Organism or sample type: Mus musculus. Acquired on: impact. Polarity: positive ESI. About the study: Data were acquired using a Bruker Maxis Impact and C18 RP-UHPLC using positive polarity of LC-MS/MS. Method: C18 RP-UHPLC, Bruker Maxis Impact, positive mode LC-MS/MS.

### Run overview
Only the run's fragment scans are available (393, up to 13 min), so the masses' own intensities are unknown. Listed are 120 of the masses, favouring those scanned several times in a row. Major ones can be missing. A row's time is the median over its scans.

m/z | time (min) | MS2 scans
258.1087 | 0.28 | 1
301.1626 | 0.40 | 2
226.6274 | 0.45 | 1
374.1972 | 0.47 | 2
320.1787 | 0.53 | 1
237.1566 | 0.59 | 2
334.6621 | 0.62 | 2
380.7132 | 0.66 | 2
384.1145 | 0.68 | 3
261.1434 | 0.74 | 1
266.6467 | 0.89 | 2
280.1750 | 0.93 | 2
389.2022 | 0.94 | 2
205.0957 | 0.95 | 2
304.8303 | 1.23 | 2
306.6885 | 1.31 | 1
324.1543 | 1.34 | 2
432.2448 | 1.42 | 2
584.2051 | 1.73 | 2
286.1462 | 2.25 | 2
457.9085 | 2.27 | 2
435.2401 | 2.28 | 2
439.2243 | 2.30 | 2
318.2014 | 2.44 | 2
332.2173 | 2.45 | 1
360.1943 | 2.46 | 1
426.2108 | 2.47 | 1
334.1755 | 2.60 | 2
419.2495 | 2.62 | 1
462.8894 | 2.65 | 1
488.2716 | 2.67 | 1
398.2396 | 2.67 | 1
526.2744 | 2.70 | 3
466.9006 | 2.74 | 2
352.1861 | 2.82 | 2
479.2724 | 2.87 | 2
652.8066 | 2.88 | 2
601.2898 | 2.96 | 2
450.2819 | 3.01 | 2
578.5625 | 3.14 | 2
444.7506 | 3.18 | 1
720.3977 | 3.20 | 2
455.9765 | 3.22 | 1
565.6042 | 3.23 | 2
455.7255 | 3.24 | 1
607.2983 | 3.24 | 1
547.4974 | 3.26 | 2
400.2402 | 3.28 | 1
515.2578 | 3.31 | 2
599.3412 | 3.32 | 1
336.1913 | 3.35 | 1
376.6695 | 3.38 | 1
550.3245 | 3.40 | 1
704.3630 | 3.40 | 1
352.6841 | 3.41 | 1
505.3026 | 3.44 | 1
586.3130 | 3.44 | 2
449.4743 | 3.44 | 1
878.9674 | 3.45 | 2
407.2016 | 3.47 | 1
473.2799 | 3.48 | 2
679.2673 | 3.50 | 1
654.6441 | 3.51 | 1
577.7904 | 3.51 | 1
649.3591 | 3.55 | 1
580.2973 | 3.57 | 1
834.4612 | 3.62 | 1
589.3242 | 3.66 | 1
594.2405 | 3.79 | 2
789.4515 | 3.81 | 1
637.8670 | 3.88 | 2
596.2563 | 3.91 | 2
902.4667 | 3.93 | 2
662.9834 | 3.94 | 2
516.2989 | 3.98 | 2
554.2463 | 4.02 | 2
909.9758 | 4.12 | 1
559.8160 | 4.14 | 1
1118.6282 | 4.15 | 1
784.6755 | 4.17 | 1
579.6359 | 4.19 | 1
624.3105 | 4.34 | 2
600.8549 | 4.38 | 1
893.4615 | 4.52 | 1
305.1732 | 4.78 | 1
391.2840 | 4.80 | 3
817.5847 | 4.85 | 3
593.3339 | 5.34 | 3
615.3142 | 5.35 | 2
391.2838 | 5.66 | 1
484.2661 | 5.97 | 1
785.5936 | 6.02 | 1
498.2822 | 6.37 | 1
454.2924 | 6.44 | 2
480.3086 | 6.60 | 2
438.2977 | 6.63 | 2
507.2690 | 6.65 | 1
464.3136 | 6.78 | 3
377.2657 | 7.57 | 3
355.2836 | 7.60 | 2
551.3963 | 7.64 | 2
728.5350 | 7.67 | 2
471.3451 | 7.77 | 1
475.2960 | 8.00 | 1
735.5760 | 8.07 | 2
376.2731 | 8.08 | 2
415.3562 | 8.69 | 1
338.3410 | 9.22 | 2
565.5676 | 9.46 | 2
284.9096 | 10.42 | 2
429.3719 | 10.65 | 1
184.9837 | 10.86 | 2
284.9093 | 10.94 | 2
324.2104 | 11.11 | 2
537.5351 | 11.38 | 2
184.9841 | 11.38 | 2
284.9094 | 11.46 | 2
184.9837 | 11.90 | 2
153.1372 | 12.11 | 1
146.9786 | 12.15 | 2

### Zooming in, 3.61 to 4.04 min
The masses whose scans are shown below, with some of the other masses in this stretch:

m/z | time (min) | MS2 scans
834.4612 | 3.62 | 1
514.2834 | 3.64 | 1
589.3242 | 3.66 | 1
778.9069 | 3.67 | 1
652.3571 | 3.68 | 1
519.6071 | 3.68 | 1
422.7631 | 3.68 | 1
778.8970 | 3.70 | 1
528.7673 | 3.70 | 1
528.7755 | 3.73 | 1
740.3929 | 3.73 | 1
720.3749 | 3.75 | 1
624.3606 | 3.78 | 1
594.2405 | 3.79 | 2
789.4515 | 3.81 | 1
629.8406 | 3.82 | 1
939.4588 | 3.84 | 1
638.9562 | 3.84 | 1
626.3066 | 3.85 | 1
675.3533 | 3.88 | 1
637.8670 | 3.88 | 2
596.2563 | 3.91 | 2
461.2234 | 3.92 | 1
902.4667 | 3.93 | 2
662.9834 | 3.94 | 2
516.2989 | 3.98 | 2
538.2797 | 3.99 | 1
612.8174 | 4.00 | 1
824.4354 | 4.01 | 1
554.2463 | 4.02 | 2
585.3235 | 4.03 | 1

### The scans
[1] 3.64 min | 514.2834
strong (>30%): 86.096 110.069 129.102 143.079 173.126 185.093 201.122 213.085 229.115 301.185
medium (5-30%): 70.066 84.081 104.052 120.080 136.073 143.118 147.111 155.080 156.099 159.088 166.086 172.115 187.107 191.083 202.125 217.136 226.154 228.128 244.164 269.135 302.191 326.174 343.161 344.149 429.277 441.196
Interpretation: Composition C26H44NO7S+; not identified further. A better scan would help confirm this.

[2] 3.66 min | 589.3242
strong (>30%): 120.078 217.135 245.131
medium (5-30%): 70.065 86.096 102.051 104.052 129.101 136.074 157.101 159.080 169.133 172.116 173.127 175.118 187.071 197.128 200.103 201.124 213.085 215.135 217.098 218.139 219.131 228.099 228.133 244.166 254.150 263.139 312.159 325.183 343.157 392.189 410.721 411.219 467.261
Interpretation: Low-mass fragments fit 169.133 C9H17N2O+, 157.101 C12H13+, 86.096 C5H12N+, 70.065 C4H8N+. Formula: undetermined. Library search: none.

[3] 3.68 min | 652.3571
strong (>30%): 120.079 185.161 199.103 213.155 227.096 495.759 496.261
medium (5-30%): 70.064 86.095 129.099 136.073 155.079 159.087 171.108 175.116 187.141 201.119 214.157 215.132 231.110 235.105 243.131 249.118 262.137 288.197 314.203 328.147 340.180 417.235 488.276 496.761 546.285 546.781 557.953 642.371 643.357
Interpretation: Low-mass fragments fit 86.095 C5H12N+, 70.064 C4H8N+. Formula: undetermined. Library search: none.

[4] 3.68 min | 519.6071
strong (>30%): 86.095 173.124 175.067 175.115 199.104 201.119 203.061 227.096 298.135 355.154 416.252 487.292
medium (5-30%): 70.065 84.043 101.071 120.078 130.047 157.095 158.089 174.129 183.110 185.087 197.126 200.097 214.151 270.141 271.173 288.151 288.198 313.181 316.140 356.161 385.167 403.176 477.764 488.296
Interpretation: Low-mass fragments fit 101.071 C4H9N2O+, 86.095 C5H12N+, 84.043 C4H6NO+, 70.065 C4H8N+. Formula: undetermined. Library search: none.

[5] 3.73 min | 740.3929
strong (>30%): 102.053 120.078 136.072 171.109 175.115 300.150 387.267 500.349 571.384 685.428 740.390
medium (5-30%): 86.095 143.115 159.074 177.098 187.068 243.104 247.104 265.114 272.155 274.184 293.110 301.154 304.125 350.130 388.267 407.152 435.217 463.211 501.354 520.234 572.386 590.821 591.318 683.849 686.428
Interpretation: Ion C35H55N7NaO9+, likely [M+Na]+ of C35H55N7O9; structure open. Another ion of the same compound would help confirm this.
Assigned peaks:
- 740.390 precursor
- 571.384 C32H51N4O5+
- 177.098 C8H14N2NaO+
- 171.109 C6H16N2NaO2+
- 136.072 C6H11NNaO+
- 86.095 C5H12N+

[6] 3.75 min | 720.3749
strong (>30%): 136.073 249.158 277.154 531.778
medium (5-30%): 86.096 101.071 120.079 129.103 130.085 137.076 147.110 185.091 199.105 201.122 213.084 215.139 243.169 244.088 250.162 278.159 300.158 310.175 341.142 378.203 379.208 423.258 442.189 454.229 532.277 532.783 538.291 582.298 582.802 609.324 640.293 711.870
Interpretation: Low-mass fragments fit 147.110 C6H15N2O2+, 86.096 C5H12N+. Formula: undetermined. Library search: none.

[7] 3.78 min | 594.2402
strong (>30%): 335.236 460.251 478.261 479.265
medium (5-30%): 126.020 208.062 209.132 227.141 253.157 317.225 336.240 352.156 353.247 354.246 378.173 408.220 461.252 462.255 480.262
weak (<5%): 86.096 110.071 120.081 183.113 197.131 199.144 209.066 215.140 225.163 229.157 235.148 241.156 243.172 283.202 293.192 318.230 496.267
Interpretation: Ion C26H44NO10S2+, likely [M+H]+ of C26H43NO10S2; structure open.
Assigned peaks:
- 496.267 C26H42NO6S+
- 480.262 C22H42NO8S+
- 253.157 C18H21O+
- 243.172 C17H23O+
- 241.156 C17H21O+
- 235.148 C15H23S+
- 227.141 C16H19O+
- 208.062 C7H14NO4S+
- 126.020 C2H8NO3S+
Structure candidates for C26H43NO10S2 [M+H]+, most likely first:
- CC(CCC(=O)NCCS(=O)(=O)O)C1CCC2C3C(=O)CC4CC(OS(=O)(=O)O)CCC4(C)C3CC(O)C12C (in silico), p=4%
- CC(CCC(=O)NCCS(=O)(=O)O)C1CCC2C3C(OS(=O)(=O)O)CC4CC(=O)CCC4(C)C3CC(O)C12C (in silico), p=3%
- CC(CCC(=O)NCCS(=O)(=O)O)C1CCC2C3C(O)CC4CC(=O)CCC4(C)C3CC(OS(=O)(=O)O)C12C (in silico), p=3%
- other, p=90%

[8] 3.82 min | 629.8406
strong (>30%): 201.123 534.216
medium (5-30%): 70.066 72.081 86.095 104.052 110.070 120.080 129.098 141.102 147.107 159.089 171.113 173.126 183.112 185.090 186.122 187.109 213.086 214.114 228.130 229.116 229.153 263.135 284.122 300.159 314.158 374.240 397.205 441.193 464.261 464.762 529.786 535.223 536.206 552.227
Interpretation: Low-mass fragments fit 141.102 C7H13N2O+, 86.095 C5H12N+. Formula: undetermined. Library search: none.

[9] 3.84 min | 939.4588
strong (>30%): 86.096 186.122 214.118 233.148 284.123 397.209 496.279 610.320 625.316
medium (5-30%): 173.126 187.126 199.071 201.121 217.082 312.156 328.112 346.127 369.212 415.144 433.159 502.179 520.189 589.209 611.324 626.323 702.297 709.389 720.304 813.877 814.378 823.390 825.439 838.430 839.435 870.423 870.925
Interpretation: Low-mass fragments fit 86.096 C5H12N+. Formula: undetermined. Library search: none.

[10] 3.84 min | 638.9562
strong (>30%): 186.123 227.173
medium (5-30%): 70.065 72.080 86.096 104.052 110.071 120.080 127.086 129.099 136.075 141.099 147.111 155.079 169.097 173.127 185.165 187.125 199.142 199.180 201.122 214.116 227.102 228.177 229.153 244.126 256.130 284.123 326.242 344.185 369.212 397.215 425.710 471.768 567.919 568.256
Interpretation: Low-mass fragments fit 147.111 C6H15N2O2+, 127.086 C6H11N2O+, 86.096 C5H12N+, 72.080 C4H10N+, 70.065 C4H8N+. Formula: undetermined. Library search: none.

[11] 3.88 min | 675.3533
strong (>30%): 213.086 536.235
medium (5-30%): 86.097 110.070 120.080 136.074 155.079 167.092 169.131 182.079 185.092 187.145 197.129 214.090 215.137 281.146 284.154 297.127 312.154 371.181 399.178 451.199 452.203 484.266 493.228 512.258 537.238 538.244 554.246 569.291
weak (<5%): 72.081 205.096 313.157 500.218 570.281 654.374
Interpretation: Low-mass fragments fit 86.097 C5H12N+. Formula: undetermined. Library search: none.

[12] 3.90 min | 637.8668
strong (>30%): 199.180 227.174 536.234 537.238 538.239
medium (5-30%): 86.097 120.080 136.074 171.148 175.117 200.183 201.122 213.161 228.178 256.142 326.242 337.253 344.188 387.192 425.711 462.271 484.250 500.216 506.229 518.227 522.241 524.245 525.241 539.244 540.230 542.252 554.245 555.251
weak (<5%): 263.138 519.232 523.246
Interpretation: Low-mass fragments fit 86.097 C5H12N+. Formula: undetermined. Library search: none.

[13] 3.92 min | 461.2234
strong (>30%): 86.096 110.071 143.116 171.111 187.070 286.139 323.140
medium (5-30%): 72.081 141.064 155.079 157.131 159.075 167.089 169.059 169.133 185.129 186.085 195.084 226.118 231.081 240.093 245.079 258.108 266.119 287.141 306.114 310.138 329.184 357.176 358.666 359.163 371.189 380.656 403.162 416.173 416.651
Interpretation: Low-mass fragments fit 169.133 C9H17N2O+, 159.075 C6H11N2O3+, 141.064 C6H9N2O2+, 86.096 C5H12N+, 72.081 C4H10N+. Formula: undetermined. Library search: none.

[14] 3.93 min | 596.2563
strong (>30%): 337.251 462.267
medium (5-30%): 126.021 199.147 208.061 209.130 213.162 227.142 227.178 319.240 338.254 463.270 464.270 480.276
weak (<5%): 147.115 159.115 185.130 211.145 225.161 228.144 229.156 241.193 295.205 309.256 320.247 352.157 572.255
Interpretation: [M+H]+ of C26H45NO10S2; a weak lead is 3-Sulfocholyltaurine, CC(CCC(=O)NCCS(=O)(=O)O)C1CCC2C3C(O)CC4CC(OS(=O)(=O)O)CCC4(C)C3CC(O)C12C or something close to it. Class: Steroids and steroid derivatives.
Assigned peaks:
- 227.178 C17H23+
- 227.142 C16H19O+
- 213.162 C16H21+
- 209.130 C16H17+
- 208.061 C7H14NO4S+
- 199.147 C15H19+
- 126.021 C2H8NO3S+
Structure candidates for C26H45NO10S2 [M+H]+, most likely first:
- 3-Sulfocholyltaurine, CC(CCC(=O)NCCS(=O)(=O)O)C1CCC2C3C(O)CC4CC(OS(=O)(=O)O)CCC4(C)C3CC(O)C12C, p=40%
- CC(CCC(=O)NCCS(=O)(=O)O)C1CCC2C3C(OS(=O)(=O)O)CC4CC(O)CCC4(C)C3CC(O)C12C, p=13%
- CC(CCC(=O)NCCS(=O)(=O)O)C1CCC2C3C(OS(=O)(=O)O)C(O)C4CC(O)CCC4(C)C3CCC12C, p=6%
- other, p=41%

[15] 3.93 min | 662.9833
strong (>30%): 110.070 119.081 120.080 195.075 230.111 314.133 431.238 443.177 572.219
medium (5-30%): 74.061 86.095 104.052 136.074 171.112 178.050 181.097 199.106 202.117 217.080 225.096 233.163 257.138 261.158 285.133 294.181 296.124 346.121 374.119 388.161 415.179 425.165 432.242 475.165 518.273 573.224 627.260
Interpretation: Low-mass fragments fit 86.095 C5H12N+. Formula: undetermined. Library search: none.

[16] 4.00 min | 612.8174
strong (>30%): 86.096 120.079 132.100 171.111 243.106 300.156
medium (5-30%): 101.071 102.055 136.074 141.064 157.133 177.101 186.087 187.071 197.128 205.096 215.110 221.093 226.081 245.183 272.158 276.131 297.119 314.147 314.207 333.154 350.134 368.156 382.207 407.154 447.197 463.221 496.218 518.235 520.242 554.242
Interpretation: Low-mass fragments fit 157.133 C8H17N2O+, 102.055 C4H8NO2+, 101.071 C4H9N2O+, 86.096 C5H12N+. Formula: undetermined. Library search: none.

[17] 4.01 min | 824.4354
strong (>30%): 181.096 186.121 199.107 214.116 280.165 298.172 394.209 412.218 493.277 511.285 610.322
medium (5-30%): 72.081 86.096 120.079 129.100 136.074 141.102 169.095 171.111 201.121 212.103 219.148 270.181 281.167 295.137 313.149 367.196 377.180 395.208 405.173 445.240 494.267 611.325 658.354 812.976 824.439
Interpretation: Low-mass fragments fit 141.102 C7H13N2O+, 86.096 C5H12N+, 72.081 C4H10N+. Formula: undetermined. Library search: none.

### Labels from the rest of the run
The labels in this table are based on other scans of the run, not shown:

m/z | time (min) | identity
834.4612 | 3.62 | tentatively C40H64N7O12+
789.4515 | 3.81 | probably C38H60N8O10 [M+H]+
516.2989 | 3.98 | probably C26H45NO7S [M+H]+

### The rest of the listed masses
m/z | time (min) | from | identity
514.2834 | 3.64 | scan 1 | probably C26H44NO7S+
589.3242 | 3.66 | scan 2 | not assigned
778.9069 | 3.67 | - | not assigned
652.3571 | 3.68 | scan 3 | not assigned
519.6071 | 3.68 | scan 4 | not assigned
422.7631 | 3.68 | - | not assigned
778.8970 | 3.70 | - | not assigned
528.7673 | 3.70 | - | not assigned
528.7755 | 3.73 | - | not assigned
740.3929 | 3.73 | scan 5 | probably C35H55N7O9 [M+Na]+
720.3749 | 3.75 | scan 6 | not assigned
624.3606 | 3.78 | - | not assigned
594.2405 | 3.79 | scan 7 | probably C26H43NO10S2 [M+H]+
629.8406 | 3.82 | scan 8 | not assigned
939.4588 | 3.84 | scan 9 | not assigned
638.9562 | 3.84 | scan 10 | not assigned
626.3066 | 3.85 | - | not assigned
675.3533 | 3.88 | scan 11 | not assigned
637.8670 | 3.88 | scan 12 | not assigned
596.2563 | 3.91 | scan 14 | tentatively 3-Sulfocholyltaurine or an isomer, C26H45NO10S2 [M+H]+
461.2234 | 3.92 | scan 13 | not assigned
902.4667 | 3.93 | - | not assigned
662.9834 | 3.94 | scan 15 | not assigned
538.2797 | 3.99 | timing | probably [M+Na]+ of the molecule that gives 516.2989 (C26H45NO7S)
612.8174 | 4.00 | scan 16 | not assigned
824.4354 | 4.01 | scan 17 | not assigned
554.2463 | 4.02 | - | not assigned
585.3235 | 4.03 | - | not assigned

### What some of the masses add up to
- At 3.98 min, 2 masses probably come from one molecule, C26H45NO7S: 516.2989 [M+H]+ and 538.2797 [M+Na]+.